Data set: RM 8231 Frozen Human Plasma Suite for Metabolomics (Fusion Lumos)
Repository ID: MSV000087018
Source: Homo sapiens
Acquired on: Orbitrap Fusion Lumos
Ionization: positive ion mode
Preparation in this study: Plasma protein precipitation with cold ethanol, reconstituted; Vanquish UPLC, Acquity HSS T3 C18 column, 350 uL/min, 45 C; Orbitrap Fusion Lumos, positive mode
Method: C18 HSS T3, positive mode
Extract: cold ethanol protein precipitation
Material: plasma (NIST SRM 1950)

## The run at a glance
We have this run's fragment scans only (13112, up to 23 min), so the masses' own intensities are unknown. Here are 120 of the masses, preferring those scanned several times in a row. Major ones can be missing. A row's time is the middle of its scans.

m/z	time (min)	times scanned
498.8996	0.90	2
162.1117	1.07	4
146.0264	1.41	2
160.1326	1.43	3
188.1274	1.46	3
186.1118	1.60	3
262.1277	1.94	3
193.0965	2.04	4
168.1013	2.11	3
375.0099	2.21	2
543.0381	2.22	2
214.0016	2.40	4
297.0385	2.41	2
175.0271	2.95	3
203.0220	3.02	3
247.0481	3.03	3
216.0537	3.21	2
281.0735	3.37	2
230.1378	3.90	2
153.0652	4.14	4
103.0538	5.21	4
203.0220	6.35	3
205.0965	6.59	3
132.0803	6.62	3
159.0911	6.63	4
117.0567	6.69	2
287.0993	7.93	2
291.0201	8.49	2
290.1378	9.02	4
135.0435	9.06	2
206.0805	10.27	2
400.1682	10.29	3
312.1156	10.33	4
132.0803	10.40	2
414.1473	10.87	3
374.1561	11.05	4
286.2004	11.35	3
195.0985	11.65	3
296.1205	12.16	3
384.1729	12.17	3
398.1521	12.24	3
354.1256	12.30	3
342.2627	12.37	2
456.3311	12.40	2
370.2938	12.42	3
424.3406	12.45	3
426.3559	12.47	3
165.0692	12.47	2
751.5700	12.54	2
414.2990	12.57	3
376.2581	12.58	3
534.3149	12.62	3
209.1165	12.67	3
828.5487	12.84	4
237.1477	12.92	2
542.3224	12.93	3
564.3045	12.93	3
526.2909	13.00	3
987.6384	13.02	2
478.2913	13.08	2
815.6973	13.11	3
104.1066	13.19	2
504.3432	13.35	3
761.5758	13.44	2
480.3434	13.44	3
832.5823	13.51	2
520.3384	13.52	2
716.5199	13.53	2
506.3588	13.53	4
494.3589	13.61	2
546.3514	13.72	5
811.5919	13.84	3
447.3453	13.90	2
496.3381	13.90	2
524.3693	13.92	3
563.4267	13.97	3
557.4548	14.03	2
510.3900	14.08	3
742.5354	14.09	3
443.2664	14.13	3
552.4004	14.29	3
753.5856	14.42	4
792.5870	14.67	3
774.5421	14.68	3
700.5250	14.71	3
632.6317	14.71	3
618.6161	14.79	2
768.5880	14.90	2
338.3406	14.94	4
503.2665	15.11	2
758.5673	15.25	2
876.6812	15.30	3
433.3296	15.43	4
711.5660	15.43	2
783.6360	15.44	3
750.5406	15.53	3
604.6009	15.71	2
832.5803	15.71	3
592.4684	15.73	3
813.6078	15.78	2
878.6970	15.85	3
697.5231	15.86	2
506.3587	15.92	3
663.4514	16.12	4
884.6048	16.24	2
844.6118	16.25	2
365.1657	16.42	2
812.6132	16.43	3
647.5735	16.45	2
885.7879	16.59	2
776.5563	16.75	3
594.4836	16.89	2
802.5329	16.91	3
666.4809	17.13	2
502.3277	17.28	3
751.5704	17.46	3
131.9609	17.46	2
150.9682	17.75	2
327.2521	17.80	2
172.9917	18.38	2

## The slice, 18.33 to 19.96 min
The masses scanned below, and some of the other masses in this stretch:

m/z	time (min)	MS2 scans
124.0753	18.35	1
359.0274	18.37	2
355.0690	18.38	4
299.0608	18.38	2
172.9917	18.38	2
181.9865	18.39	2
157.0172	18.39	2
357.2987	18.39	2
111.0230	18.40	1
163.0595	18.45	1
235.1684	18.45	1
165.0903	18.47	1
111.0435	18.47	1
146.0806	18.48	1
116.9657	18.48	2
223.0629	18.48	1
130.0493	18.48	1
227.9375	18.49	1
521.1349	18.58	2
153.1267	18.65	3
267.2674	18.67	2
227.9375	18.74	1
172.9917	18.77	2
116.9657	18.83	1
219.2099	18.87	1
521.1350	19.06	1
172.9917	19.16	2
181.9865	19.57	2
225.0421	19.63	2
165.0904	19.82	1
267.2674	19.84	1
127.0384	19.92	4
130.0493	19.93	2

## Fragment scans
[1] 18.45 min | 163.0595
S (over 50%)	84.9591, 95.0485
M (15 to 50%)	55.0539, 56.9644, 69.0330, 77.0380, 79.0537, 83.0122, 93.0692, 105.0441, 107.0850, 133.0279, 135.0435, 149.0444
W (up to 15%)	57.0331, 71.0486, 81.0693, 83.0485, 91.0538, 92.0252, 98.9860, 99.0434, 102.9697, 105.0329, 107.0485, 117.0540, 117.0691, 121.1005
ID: Ion formula probably C6H11O5+.

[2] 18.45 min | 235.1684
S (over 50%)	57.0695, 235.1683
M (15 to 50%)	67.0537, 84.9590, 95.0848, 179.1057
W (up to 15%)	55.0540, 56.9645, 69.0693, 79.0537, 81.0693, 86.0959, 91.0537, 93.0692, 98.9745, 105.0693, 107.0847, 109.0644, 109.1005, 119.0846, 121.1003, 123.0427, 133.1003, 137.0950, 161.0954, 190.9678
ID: Tentatively 3,5-Ditert-butyl-4-hydroxybenzaldehyde, CC(C)(C)c1cc(C=O)cc(C(C)(C)C)c1O or a related isomer (C15H22O2, [M+H]+). Confidence 0.53.
Peak formulas, by exact mass: 55.0540 = C4H7+; 57.0695 = C4H9+; 67.0537 = C5H7+; 69.0693 = C5H9+; 79.0537 = C6H7+; 81.0693 = C6H9+; 91.0537 = C7H7+; 93.0692 = C7H9+; 95.0848 = C7H11+; 105.0693 = C8H9+; 107.0847 = C8H11+; 109.0644 = C7H9O+; 109.1005 = C8H13+; 119.0846 = C9H11+; 121.1003 = C9H13+; 123.0427 = C7H7O2+; 133.1003 = C10H13+; 137.0950 = C9H13O+; 161.0954 = C11H13O+; 179.1057 = C11H15O2+; 235.1683 = precursor
Possible structures for C15H22O2 [M+H]+ (probability): 27% 3,5-Ditert-butyl-4-hydroxybenzaldehyde, CC(C)(C)c1cc(C=O)cc(C(C)(C)C)c1O; 12% 3,5-Di-tert-butylsalicylaldehyde, CC(C)(C)c1cc(C=O)c(O)c(C(C)(C)C)c1; 61% none of these

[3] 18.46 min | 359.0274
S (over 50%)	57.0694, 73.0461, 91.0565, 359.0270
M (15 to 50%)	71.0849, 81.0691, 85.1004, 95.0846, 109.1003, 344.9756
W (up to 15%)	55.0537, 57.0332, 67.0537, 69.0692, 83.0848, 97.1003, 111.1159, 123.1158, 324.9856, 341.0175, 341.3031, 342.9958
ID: Fragments with one fitting formula: 123.1158 C9H15+, 111.1159 C8H15+, 109.1003 C8H13+, 97.1003 C7H13+, 95.0846 C7H11+, 85.1004 C6H13+, 83.0848 C6H11+, 81.0691 C6H9+, 71.0849 C5H11+, 69.0692 C5H9+, 67.0537 C5H7+, 57.0694 C4H9+, 55.0537 C4H7+.

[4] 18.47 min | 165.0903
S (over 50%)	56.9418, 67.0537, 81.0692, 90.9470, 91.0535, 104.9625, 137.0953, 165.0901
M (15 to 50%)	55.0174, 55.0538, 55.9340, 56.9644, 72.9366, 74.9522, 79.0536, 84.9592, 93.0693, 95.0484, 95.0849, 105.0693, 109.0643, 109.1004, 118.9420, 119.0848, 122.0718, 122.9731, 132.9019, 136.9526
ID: The ion is C10H13O2+. Confidence 0.99.
Peak formulas, by exact mass: 55.0174 = C3H3O+; 55.0538 = C4H7+; 67.0537 = C5H7+; 79.0536 = C6H7+; 81.0692 = C6H9+; 91.0535 = C7H7+; 93.0693 = C7H9+; 95.0484 = C6H7O+; 95.0849 = C7H11+; 105.0693 = C8H9+; 109.0643 = C7H9O+; 109.1004 = C8H13+; 119.0848 = C9H11+; 122.0718 = C8H10O+•; 137.0953 = C9H13O+; 165.0901 = precursor

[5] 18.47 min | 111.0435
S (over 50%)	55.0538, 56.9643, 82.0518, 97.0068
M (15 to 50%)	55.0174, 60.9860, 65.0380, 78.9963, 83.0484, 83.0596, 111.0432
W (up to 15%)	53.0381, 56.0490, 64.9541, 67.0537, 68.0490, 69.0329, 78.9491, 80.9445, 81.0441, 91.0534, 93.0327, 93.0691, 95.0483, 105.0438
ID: C6H7O2+; most likely C6H6O2 as [M+H]+. No structure assigned.

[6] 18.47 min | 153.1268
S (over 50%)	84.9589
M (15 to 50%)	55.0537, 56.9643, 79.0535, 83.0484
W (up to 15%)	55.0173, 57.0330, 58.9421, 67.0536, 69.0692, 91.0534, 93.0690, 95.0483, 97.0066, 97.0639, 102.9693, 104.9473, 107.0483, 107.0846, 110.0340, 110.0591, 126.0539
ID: C10H17O+; most likely C10H16O as [M+H]+. No structure assigned. Much of the strong signal is not assigned to this ion.

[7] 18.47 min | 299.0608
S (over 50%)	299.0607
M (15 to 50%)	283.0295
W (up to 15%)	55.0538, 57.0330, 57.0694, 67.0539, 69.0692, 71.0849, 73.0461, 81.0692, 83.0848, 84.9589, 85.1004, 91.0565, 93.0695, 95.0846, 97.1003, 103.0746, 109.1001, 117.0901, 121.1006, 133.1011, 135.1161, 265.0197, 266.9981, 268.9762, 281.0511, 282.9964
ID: Fragments with one fitting formula: 97.1003 C7H13+, 95.0846 C7H11+, 85.1004 C6H13+, 83.0848 C6H11+, 81.0692 C6H9+, 71.0849 C5H11+, 69.0692 C5H9+, 67.0539 C5H7+, 57.0694 C4H9+, 57.0330 C3H5O+, 55.0538 C4H7+.

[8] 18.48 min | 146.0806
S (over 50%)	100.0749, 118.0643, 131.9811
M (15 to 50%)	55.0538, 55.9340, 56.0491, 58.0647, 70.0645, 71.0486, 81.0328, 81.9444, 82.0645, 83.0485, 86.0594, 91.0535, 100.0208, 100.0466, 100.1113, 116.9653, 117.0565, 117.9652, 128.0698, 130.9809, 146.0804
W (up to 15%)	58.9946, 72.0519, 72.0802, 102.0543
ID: The ion is C6H12NO3+. A better scan would help confirm this. Much of the strong signal is not assigned to this ion.

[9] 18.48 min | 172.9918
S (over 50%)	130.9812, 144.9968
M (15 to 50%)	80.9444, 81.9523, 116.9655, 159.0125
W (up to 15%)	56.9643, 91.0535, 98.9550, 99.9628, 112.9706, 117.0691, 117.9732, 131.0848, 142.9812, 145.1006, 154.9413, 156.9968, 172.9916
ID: Likely inorganic or metal-containing ion. A better scan would help confirm this. Confidence 0.78.

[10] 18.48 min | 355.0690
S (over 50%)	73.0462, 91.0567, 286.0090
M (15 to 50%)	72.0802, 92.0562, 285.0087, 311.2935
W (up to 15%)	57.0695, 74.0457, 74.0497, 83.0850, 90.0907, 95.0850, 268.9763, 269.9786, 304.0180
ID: Fragments with one fitting formula: 95.0850 C7H11+, 90.0907 C4H12NO+, 72.0802 C4H10N+.

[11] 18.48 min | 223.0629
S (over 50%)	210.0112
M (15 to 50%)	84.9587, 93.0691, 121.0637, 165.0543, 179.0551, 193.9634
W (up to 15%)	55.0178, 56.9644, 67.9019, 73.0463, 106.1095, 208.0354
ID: Fragments with one fitting formula: 121.0637 C8H9O+, 93.0691 C7H9+, 55.0178 C3H3O+.

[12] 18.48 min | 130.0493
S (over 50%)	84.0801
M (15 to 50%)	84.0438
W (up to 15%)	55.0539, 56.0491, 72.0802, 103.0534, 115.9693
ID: C5H8NO3+; most likely C5H7NO3 as [M+H]+. No structure assigned. Much of the strong signal is not assigned to this ion.

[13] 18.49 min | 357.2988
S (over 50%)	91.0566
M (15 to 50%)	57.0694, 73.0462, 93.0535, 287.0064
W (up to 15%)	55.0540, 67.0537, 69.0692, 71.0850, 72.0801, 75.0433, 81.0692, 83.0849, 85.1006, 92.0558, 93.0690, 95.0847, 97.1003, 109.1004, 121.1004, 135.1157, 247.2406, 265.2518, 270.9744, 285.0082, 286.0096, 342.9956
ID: Ion formula probably C21H41O4+. Much of the strong signal is not assigned to this ion.

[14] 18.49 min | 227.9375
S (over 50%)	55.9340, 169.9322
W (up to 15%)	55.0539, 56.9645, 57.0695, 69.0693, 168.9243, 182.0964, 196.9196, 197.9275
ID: Likely inorganic or metal-containing ion. Confidence 0.80.

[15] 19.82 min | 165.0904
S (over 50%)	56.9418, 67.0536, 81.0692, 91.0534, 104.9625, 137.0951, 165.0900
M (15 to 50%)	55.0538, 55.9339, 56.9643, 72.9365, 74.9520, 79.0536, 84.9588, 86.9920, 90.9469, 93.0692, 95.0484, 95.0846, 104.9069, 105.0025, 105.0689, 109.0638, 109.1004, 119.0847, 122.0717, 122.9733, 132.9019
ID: Ion formula probably C10H13O2+. Confidence 0.90.
Peak formulas, by exact mass: 55.0538 = C4H7+; 67.0536 = C5H7+; 79.0536 = C6H7+; 81.0692 = C6H9+; 91.0534 = C7H7+; 93.0692 = C7H9+; 95.0484 = C6H7O+; 95.0846 = C7H11+; 105.0689 = C8H9+; 109.0638 = C7H9O+; 109.1004 = C8H13+; 119.0847 = C9H11+; 122.0717 = C8H10O+•; 137.0951 = C9H13O+; 165.0900 = precursor

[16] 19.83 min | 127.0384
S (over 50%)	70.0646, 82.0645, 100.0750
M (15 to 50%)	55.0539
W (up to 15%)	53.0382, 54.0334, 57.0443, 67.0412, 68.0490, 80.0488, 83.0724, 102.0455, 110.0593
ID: Fragments with one fitting formula: 57.0443 C2H5N2+, 55.0539 C4H7+, 54.0334 C3H4N+, 53.0382 C4H5+.

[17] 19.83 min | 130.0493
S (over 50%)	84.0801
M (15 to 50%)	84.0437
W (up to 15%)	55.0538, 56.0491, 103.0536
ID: C5H8NO3+; most likely C5H7NO3 as [M+H]+. No structure assigned.

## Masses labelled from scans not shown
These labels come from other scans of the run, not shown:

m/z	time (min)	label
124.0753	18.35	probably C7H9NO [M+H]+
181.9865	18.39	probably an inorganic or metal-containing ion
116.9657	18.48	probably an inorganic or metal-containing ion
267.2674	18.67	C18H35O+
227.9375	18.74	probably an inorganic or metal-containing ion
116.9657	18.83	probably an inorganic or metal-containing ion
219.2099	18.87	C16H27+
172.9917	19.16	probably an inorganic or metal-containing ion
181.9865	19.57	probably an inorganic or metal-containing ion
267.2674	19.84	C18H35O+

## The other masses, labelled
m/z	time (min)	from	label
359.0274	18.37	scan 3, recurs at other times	no label (perhaps background, or a peak's tail)
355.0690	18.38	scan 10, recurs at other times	no label (perhaps background, or a peak's tail)
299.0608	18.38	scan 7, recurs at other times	no label (perhaps background, or a peak's tail)
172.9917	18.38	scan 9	probably an inorganic or metal-containing ion
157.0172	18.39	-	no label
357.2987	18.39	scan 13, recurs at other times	tentatively C21H41O4+ (the spectrum may be mixed) (perhaps background, or a peak's tail)
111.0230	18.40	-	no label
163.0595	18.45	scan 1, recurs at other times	tentatively C6H11O5+ (perhaps background, or a peak's tail)
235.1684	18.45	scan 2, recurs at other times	tentatively 3,5-Ditert-butyl-4-hydroxybenzaldehyde or an isomer, C15H22O2 [M+H]+, usually a lab contaminant (perhaps background, or a peak's tail)
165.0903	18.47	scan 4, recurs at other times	C10H13O2+ (perhaps background, or a peak's tail)
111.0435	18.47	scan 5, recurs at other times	probably C6H6O2 [M+H]+ (perhaps background, or a peak's tail)
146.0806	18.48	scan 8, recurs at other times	probably C6H12NO3+ (the spectrum may be mixed) (perhaps background, or a peak's tail)
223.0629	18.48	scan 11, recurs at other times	no label (perhaps background, or a peak's tail)
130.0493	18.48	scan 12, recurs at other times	probably C5H7NO3 [M+H]+ (the spectrum may be mixed) (perhaps background, or a peak's tail)
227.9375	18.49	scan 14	probably an inorganic or metal-containing ion
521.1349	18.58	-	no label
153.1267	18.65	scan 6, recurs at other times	probably C10H16O [M+H]+ (the spectrum may be mixed) (perhaps background, or a peak's tail)
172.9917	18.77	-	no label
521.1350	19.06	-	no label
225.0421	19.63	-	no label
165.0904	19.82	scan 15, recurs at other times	tentatively C10H13O2+ (perhaps background, or a peak's tail)
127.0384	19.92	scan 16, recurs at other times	no label (perhaps background, or a peak's tail)
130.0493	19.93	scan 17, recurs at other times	probably C5H7NO3 [M+H]+ (perhaps background, or a peak's tail)